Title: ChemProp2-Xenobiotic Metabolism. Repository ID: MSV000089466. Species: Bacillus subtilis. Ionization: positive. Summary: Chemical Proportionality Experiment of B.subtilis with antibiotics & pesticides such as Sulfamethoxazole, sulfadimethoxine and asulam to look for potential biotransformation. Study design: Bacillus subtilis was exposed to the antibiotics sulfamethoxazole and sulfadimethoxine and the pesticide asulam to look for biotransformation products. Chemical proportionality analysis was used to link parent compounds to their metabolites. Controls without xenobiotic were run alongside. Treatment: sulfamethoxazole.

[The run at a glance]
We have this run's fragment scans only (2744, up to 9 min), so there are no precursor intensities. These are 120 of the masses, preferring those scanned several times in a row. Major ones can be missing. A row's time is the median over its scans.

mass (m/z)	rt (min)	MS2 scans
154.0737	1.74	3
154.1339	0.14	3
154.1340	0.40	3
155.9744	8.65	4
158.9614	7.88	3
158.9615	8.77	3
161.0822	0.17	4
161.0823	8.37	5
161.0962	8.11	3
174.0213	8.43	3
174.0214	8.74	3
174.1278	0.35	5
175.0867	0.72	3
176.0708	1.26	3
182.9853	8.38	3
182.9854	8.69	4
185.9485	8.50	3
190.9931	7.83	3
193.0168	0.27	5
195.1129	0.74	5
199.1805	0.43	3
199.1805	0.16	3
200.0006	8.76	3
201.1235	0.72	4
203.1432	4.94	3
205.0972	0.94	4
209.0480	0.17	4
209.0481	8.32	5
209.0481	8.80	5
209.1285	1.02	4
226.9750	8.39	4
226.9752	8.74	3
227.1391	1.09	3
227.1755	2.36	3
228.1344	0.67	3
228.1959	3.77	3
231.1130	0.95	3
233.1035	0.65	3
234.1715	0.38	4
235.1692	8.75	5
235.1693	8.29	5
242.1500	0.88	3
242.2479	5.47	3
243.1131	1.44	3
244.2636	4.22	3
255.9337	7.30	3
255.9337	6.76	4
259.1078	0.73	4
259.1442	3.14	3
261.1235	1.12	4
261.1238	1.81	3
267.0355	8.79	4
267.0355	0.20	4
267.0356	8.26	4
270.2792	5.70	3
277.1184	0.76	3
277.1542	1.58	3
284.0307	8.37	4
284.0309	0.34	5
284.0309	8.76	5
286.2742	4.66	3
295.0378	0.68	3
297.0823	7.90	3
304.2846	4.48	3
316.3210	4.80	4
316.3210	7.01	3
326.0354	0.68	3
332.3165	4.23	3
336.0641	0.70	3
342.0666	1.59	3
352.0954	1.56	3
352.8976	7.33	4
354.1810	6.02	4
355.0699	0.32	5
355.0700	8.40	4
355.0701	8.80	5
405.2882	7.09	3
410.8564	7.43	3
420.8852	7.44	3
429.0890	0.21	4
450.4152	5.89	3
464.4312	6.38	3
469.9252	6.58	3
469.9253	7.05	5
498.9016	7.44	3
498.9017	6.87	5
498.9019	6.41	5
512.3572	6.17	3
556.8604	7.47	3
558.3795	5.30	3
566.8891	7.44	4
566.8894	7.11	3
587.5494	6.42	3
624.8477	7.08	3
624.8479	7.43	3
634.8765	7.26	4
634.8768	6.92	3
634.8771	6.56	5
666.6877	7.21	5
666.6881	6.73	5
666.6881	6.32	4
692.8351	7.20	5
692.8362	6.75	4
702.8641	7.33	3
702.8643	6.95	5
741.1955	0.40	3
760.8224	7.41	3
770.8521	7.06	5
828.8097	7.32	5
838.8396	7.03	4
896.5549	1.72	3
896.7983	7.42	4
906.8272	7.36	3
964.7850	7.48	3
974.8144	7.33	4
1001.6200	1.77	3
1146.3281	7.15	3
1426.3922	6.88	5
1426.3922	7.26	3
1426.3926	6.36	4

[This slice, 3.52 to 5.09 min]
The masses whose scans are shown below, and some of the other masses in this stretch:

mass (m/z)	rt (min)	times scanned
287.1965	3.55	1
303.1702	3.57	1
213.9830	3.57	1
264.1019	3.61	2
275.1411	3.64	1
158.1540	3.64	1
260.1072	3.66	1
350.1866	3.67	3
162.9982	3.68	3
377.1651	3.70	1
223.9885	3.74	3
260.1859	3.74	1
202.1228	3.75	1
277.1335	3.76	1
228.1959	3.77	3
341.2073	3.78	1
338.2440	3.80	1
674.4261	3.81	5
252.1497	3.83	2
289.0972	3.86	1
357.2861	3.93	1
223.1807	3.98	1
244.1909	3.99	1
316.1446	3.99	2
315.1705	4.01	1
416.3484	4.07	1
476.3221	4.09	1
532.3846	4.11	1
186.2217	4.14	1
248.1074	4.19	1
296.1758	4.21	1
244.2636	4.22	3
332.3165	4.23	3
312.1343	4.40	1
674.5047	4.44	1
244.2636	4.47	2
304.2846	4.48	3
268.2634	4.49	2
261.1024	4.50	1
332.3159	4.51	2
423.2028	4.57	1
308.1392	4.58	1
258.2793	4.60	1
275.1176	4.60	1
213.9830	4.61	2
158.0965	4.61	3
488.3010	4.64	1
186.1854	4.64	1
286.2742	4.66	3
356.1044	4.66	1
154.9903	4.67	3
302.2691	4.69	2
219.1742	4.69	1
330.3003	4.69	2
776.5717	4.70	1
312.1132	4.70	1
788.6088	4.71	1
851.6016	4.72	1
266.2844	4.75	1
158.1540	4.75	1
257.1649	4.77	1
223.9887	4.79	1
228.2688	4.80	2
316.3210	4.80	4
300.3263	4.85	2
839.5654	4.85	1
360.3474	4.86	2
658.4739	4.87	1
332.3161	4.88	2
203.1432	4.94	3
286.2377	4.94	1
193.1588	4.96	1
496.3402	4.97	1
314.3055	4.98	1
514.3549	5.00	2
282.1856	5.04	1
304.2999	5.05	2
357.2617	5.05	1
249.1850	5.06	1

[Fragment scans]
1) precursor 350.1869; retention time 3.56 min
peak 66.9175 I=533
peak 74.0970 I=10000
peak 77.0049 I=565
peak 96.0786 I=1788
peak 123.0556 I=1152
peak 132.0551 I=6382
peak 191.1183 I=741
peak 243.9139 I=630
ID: Tentative composition C21H24N3O2+. Another ion of the same compound would help confirm this.
Annotated peaks:
m/z 191.1183 C11H15N2O+
m/z 132.0551 C7H6N3+
m/z 123.0556 C6H7N2O+
m/z 74.0970 C4H12N+

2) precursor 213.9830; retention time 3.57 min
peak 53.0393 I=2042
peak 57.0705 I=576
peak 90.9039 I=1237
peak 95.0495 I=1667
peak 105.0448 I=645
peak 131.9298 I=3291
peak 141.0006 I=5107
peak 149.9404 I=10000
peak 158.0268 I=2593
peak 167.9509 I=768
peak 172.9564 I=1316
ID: Reads as inorganic or metal-containing ion. A better scan would help confirm this.

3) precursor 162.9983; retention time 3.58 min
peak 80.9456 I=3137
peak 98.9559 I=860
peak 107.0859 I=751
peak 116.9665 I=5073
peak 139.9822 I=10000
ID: Reads as inorganic or metal-containing ion.

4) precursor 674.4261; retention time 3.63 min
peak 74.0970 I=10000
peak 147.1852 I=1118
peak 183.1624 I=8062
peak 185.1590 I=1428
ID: Low-mass fragments fit 74.0970 C4H12N+. Ranked ion formulas (unconfirmed): C38H60NO9+, score 0.60. If right, neutral C38H59NO9, [M+H]+.

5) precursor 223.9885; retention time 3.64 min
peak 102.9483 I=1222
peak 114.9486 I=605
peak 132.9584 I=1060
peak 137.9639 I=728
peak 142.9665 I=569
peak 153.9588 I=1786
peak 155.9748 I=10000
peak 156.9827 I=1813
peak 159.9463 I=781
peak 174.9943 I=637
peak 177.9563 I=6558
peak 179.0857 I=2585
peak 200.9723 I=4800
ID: Reads as inorganic or metal-containing ion.

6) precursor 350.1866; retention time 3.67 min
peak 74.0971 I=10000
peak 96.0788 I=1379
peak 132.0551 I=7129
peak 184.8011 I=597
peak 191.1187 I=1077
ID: Tentative composition C21H24N3O2+. Another ion of the same compound would help confirm this.
Annotated peaks:
m/z 191.1187 C11H15N2O+
m/z 132.0551 C7H6N3+
m/z 74.0971 C4H12N+

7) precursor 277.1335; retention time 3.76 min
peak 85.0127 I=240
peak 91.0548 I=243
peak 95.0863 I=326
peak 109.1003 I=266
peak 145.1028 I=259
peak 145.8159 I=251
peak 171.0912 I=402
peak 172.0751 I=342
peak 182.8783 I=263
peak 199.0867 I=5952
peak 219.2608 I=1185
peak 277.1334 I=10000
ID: The ion is C18H17N2O+. A better scan would help confirm this.
Annotated peaks:
m/z 277.1334 precursor
m/z 199.0867 C12H11N2O+ (loss of C6H6)
m/z 172.0751 C11H10NO+
m/z 171.0912 C11H11N2+
m/z 95.0863 C7H11+
m/z 91.0548 C7H7+

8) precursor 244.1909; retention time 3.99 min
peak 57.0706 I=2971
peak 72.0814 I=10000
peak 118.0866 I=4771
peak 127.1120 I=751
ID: Ion C13H26NO3+, likely [M+H]+ of C13H25NO3; structure open.
Structure candidates for C13H25NO3 [M+H]+, most likely first:
2-(octanoylamino)pentanoic acid, CCCCCCCC(=O)NC(CCC)C(=O)O: 0.43
Val-C8:0, CCCCCCCC(=O)NC(C(=O)O)C(C)C: 0.11
other: 0.46
Annotated peaks:
m/z 127.1120 C8H15O+
m/z 118.0866 C5H12NO2+
m/z 72.0814 C4H10N+
m/z 57.0706 C4H9+

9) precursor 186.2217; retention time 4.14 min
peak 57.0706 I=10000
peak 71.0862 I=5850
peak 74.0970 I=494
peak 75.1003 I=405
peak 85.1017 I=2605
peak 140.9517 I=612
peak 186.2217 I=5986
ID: The ion is C12H28N+.
Annotated peaks:
m/z 186.2217 precursor
m/z 85.1017 C6H13+
m/z 74.0970 C4H12N+
m/z 71.0862 C5H11+
m/z 57.0706 C4H9+

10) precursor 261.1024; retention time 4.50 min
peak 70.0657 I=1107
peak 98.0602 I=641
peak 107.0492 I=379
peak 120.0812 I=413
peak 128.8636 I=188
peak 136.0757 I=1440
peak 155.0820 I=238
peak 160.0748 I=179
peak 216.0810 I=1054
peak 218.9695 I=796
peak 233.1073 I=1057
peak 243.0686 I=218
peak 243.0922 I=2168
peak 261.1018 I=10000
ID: Ion C17H13N2O+, likely [M+H]+ of C17H12N2O; structure open.
Structure candidates for C17H12N2O [M+H]+, most likely first:
3-(1H-indol-3-ylmethylidene)-1H-indol-2-one, O=C1Nc2ccccc2C1=Cc1c[nH]c2ccccc12: 0.19
3-(1H-indol-6-ylmethylidene)-1H-indol-2-one, O=C1Nc2ccccc2C1=Cc1ccc2cc[nH]c2c1: 0.10
3-(1H-indol-3-yl)-1H-indole-2-carbaldehyde, O=Cc1[nH]c2ccccc2c1-c1c[nH]c2ccccc12: 0.08
3-(1H-indol-5-ylmethylidene)-1H-indol-2-one, O=C1Nc2ccccc2C1=Cc1ccc2[nH]ccc2c1: 0.04
3-(1H-indol-4-ylmethylidene)-1H-indol-2-one, O=C1Nc2ccccc2C1=Cc1cccc2[nH]ccc12: 0.04
other: 0.55
Annotated peaks:
m/z 261.1018 precursor
m/z 243.0922 C17H11N2+ (loss of H2O)
m/z 243.0686 C17H9NO+•
m/z 233.1073 C16H13N2+ (loss of CO)
m/z 216.0810 C16H10N+ (loss of CH3NO)
m/z 107.0492 C7H7O+

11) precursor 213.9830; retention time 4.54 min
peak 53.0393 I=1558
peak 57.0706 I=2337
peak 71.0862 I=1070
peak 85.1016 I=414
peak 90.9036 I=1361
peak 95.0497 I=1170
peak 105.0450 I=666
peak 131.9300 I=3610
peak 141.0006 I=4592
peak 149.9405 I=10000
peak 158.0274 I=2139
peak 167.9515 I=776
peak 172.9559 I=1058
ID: Reads as inorganic or metal-containing ion. A better scan would help confirm this.

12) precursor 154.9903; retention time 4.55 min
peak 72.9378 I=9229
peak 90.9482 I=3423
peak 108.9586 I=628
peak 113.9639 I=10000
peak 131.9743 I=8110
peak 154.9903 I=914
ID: Reads as inorganic or metal-containing ion.

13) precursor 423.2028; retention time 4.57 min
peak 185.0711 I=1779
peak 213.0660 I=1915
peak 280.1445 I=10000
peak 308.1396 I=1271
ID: [M+H]+ of C23H26N4O4; a weak lead is CC(C)CC(NC(=O)c1cc2c(cn1)[nH]c1ccccc12)C(=O)N1CCCC1C(=O)O or something close to it.
Annotated peaks:
m/z 308.1396 C18H18N3O2+
m/z 280.1445 C17H18N3O+
m/z 213.0660 C12H9N2O2+
m/z 185.0711 C11H9N2O+

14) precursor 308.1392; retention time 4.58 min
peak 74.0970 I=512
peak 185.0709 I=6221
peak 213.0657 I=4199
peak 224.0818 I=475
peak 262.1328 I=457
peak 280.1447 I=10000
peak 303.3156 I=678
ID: [M+H-H2O]+ of C18H19N3O3; probably CC(C)CC(NC(=O)c1cc2c(cn1)[nH]c1ccccc12)C(=O)O or a near isomer.
Annotated peaks:
m/z 280.1447 C17H18N3O+ (loss of CO)
m/z 224.0818 C13H10N3O+ (loss of C5H8O)
m/z 213.0657 C12H9N2O2+ (loss of C6H9N)
m/z 185.0709 C11H9N2O+

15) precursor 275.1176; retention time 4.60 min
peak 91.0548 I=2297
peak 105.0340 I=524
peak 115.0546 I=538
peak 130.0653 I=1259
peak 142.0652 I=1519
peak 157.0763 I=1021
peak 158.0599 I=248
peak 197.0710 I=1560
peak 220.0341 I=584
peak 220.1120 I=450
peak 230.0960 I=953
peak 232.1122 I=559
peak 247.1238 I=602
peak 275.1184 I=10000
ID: Ion C18H15N2O+, likely [M+H]+ of C18H14N2O; structure open.
Annotated peaks:
m/z 275.1184 precursor
m/z 247.1238 C17H15N2+ (loss of CO)
m/z 232.1122 C17H14N+ (loss of HNCO)
m/z 230.0960 C17H12N+ (loss of CH3NO)
m/z 220.1120 C16H14N+ (loss of C2HNO)
m/z 197.0710 C12H9N2O+ (loss of C6H6)
m/z 158.0599 C10H8NO+
m/z 157.0763 C10H9N2+
m/z 142.0652 C10H8N+
m/z 130.0653 C9H8N+
m/z 115.0546 C9H7+
m/z 105.0340 C7H5O+
m/z 91.0548 C7H7+

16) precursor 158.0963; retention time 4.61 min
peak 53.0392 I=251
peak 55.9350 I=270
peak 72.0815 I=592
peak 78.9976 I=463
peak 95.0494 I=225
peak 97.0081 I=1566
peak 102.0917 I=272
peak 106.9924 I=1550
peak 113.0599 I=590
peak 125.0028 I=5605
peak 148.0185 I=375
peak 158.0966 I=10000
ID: Tentative composition C11H12N+. Possibly formed in the source.

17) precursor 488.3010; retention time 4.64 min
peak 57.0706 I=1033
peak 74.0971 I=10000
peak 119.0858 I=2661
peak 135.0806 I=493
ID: Tentative composition C28H42NO6+. A better scan would help confirm this.
Annotated peaks:
m/z 135.0806 C9H11O+
m/z 119.0858 C9H11+
m/z 74.0971 C4H12N+
m/z 57.0706 C4H9+

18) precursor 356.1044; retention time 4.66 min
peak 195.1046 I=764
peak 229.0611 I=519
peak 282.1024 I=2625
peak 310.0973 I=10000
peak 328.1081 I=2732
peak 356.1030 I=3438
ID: [M+H]+ of C21H13N3O3; best candidate, uncertain: Pityriacitrin B, O=C(O)c1cc2c([nH]c3ccccc32)c(C(=O)c2c[nH]c3ccccc23)n1. A better scan would help confirm this.
Structure candidates for C21H13N3O3 [M+H]+, most likely first:
Pityriacitrin B, O=C(O)c1cc2c([nH]c3ccccc32)c(C(=O)c2c[nH]c3ccccc23)n1: 0.56
other: 0.44
Annotated peaks:
m/z 356.1030 precursor
m/z 328.1081 C20H14N3O2+ (loss of CO)
m/z 310.0973 C20H12N3O+ (loss of CH2O2)
m/z 282.1024 C19H12N3+ (loss of C2H2O3)
m/z 229.0611 C12H9N2O3+

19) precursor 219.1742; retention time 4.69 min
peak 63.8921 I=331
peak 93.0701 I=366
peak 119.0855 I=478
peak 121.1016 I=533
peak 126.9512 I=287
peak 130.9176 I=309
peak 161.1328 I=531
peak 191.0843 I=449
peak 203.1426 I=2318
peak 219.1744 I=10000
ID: Ion C15H23O+, likely [M+H]+ of C15H22O; structure open.
Structure candidates for C15H22O [M+H]+, most likely first:
Turmerone, CC(C)=CC(=O)CC(C)C1=CCC(C)=CC1: 0.18
other: 0.82
Annotated peaks:
m/z 219.1744 precursor
m/z 203.1426 C14H19O+ (loss of CH4)
m/z 161.1328 C12H17+ (loss of C3H6O)
m/z 121.1016 C9H13+ (loss of C6H10O)
m/z 119.0855 C9H11+
m/z 93.0701 C7H9+

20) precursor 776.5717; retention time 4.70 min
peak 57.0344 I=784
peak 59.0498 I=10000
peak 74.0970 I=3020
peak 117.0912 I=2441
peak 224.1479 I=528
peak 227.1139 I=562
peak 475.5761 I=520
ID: Low-mass fragments fit 117.0912 C6H13O2+, 74.0970 C4H12N+.

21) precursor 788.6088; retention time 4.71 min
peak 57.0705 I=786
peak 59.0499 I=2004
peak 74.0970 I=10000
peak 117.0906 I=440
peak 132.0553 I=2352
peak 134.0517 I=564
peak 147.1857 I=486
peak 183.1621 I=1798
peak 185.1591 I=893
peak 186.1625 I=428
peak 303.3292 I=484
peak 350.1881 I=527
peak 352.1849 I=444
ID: Low-mass fragments fit 74.0970 C4H12N+, 57.0705 C4H9+.

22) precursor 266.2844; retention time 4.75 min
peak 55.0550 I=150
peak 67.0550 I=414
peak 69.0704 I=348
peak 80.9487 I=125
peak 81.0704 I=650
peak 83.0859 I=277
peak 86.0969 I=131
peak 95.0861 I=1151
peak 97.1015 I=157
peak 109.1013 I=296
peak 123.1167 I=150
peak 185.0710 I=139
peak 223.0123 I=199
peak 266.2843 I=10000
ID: Ion C18H36N+, likely [M+H]+ of C18H35N; structure open.
Structure candidates for C18H35N [M+H]+, most likely first:
octadeca-9,12-dien-1-amine, CCCCCC=CCC=CCCCCCCCCN: 0.17
C=CCCCCCCCCC1CCC(CCCC)N1 (in silico): 0.09
other: 0.74
Annotated peaks:
m/z 266.2843 precursor
m/z 123.1167 C9H15+
m/z 109.1013 C8H13+
m/z 97.1015 C7H13+
m/z 95.0861 C7H11+
m/z 86.0969 C5H12N+
m/z 83.0859 C6H11+
m/z 81.0704 C6H9+
m/z 69.0704 C5H9+
m/z 67.0550 C5H7+
m/z 55.0550 C4H7+

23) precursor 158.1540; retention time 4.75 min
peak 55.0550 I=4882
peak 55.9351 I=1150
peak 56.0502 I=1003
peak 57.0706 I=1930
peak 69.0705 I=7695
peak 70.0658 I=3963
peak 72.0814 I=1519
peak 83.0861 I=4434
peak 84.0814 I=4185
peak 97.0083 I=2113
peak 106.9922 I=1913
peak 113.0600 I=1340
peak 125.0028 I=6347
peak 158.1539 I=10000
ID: Ion C9H20NO+, likely [M+H]+ of C9H19NO; structure open.
Annotated peaks:
m/z 158.1539 precursor
m/z 84.0814 C5H10N+ (loss of C4H10O)
m/z 83.0861 C6H11+ (loss of C3H9NO)
m/z 72.0814 C4H10N+ (loss of C5H10O)
m/z 70.0658 C4H8N+ (loss of C5H12O)
m/z 69.0705 C5H9+ (loss of C4H11NO)
m/z 57.0706 C4H9+
m/z 56.0502 C3H6N+
m/z 55.0550 C4H7+

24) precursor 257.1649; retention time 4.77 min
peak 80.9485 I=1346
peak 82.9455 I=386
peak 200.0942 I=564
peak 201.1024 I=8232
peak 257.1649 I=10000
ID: Ion C16H21N2O+, likely [M+H]+ of C16H20N2O; structure open.
Annotated peaks:
m/z 257.1649 precursor
m/z 201.1024 C12H13N2O+ (loss of C4H8)

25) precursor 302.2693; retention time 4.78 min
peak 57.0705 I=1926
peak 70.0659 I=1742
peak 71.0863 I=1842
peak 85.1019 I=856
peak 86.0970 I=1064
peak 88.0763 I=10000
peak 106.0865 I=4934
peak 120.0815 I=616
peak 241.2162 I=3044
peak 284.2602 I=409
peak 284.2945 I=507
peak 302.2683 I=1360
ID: Ion C17H36NO3+, likely [M+H]+ of C17H35NO3; structure open.
Structure candidates for C17H35NO3 [M+H]+, most likely first:
N,N-bis(2-hydroxyethyl)tridecanamide, CCCCCCCCCCCCC(=O)N(CCO)CCO: 0.16
other: 0.84
Annotated peaks:
m/z 302.2683 precursor
m/z 241.2162 C15H29O2+ (loss of C2H7NO)
m/z 120.0815 C8H10N+
m/z 106.0865 C4H12NO2+
m/z 88.0763 C4H10NO+
m/z 86.0970 C5H12N+
m/z 85.1019 C6H13+
m/z 71.0863 C5H11+
m/z 70.0659 C4H8N+
m/z 57.0705 C4H9+

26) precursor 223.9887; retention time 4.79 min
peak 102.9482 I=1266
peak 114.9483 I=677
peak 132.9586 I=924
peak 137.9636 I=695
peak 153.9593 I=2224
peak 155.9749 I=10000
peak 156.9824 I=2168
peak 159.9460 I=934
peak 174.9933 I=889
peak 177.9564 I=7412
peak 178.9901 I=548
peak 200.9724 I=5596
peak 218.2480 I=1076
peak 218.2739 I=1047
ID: Reads as inorganic or metal-containing ion.

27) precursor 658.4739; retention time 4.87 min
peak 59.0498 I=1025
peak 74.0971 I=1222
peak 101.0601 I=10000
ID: Ion C32H68NO12+, likely [M+NH4]+ of C32H64O12; structure open.
Structure candidates for C32H64O12 [M+NH4]+, most likely first:
CC(=O)OC(C)COC(C)COC(C)COC(C)COC(C)COC(C)COC(C)COC(C)COC(C)COC(C)CO (in silico): 0.06
CC(=O)OCC(C)OCC(C)OCC(C)OCC(C)OCC(C)OCC(C)OCC(C)OCC(C)OCC(C)OCC(C)O (in silico): 0.04
CCC(=O)OCCOCC(C)OCC(C)OCC(C)OCC(C)OCC(C)OCC(C)OCC(C)OCC(C)OCC(C)O (in silico): 0.03
other: 0.87
Annotated peaks:
m/z 101.0601 C5H9O2+
m/z 59.0498 C3H7O+

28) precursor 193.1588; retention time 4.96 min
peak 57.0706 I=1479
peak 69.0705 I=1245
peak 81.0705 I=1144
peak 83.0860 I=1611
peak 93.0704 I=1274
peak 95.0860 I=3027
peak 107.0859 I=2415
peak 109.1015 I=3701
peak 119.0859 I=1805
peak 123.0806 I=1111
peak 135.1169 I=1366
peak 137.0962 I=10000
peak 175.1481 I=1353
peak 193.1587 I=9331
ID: Ion C13H21O+, likely [M+H]+ of C13H20O; structure open.
Structure candidates for C13H20O [M+H]+, most likely first:
beta-ionone, CC(=O)C=CC1=C(C)CCCC1(C)C: 0.29
2-methyl-3-(2,6,6-trimethylcyclohex-2-en-1-yl)prop-2-enal, CC(C=O)=CC1C(C)=CCCC1(C)C: 0.04
3a,6-dimethyl-6a-propan-2-yl-3,4-dihydro-1H-pentalen-2-one, CC1=CCC2(C)CC(=O)CC12C(C)C: 0.04
CC(C)=C1CCC2(C)CC(=O)CC12C: 0.03
other: 0.60
Annotated peaks:
m/z 193.1587 precursor
m/z 175.1481 C13H19+ (loss of H2O)
m/z 137.0962 C9H13O+ (loss of C4H8)
m/z 135.1169 C10H15+ (loss of C3H6O)
m/z 123.0806 C8H11O+ (loss of C5H10)
m/z 119.0859 C9H11+ (loss of C4H10O)
m/z 109.1015 C8H13+ (loss of C5H8O)
m/z 107.0859 C8H11+ (loss of C5H10O)
m/z 95.0860 C7H11+ (loss of C6H10O)
m/z 93.0704 C7H9+
m/z 83.0860 C6H11+
m/z 81.0705 C6H9+
m/z 69.0705 C5H9+
m/z 57.0706 C4H9+

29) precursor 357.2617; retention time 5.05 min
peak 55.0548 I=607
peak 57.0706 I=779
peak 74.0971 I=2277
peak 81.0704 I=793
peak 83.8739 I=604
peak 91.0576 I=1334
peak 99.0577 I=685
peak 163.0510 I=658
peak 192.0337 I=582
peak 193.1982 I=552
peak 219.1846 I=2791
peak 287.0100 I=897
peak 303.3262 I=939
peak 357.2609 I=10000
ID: Tentative composition C23H34NO2+. What was isolated is the M+1 isotope of that ion.

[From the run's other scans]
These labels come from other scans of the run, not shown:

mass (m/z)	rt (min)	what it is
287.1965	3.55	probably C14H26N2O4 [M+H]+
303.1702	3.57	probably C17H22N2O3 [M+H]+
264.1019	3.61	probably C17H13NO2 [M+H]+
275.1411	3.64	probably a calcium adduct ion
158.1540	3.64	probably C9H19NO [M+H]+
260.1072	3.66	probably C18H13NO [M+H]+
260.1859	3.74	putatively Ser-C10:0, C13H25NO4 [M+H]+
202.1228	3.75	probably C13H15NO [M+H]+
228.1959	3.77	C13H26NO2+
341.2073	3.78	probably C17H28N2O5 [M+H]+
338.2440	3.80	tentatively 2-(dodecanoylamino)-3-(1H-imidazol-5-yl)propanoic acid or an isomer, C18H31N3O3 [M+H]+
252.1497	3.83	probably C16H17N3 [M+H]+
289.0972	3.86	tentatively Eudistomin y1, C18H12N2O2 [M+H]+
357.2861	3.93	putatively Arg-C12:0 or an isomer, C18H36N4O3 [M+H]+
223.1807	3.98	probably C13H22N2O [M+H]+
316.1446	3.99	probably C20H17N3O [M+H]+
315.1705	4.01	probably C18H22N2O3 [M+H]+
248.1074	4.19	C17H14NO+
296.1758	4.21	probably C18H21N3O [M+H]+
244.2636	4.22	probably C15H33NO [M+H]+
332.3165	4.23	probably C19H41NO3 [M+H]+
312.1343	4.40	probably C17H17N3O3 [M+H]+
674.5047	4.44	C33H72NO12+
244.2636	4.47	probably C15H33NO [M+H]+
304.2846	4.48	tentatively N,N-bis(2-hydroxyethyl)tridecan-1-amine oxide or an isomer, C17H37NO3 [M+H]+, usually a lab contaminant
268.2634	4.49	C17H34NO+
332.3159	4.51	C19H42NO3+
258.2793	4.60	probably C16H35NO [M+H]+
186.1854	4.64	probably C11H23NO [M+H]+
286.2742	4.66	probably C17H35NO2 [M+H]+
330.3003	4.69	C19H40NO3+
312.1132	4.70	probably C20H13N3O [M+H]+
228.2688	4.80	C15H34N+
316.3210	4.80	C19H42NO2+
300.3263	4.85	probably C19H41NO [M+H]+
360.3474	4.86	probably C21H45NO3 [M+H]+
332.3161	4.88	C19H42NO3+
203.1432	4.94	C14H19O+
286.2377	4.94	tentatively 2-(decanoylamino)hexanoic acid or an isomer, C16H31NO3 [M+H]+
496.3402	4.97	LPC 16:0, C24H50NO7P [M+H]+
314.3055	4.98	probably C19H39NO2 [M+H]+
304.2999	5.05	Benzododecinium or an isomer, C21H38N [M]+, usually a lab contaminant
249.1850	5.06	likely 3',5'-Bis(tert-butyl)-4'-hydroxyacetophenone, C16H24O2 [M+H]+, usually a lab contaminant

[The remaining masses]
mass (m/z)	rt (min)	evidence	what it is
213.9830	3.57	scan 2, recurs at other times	probably an inorganic or metal-containing ion (perhaps background, or a peak's tail)
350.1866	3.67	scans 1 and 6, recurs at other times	tentatively C21H24N3O2+ (perhaps background, or a peak's tail)
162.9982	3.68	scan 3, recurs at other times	probably an inorganic or metal-containing ion (perhaps background, or a peak's tail)
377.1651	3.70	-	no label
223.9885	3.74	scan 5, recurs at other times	probably an inorganic or metal-containing ion (perhaps background, or a peak's tail)
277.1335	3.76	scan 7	probably C18H17N2O+
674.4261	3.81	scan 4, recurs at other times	no label (perhaps background, or a peak's tail)
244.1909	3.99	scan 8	probably C13H25NO3 [M+H]+
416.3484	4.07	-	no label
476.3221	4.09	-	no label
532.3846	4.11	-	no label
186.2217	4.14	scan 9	C12H28N+
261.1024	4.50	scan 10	probably C17H12N2O [M+H]+
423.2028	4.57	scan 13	tentatively CC(C)CC(NC(=O)c1cc2c(cn1)[nH]c1ccccc12)C(=O)N1CCCC1C(=O)O or an isomer, C23H26N4O4 [M+H]+
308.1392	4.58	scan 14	likely CC(C)CC(NC(=O)c1cc2c(cn1)[nH]c1ccccc12)C(=O)O or an isomer, C18H19N3O3 [M+H-H2O]+
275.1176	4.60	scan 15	probably C18H14N2O [M+H]+
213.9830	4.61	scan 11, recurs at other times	probably an inorganic or metal-containing ion (perhaps background, or a peak's tail)
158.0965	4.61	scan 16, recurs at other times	tentatively C11H12N+ (perhaps background, or a peak's tail)
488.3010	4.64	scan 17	tentatively C28H42NO6+
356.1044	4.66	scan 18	tentatively Pityriacitrin B, C21H13N3O3 [M+H]+
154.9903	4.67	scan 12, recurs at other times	probably an inorganic or metal-containing ion (perhaps background, or a peak's tail)
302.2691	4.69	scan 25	probably C17H35NO3 [M+H]+
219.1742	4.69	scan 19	probably C15H22O [M+H]+
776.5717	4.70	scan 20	no label
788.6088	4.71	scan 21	no label
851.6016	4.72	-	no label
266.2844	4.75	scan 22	probably C18H35N [M+H]+
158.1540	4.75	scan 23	probably C9H19NO [M+H]+
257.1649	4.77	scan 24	probably C16H20N2O [M+H]+
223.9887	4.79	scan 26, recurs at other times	probably an inorganic or metal-containing ion (perhaps background, or a peak's tail)
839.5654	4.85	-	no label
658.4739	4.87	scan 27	probably C32H64O12 [M+NH4]+
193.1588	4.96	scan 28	probably C13H20O [M+H]+
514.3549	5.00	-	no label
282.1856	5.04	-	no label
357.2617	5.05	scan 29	perhaps an isotope peak of C23H34NO2+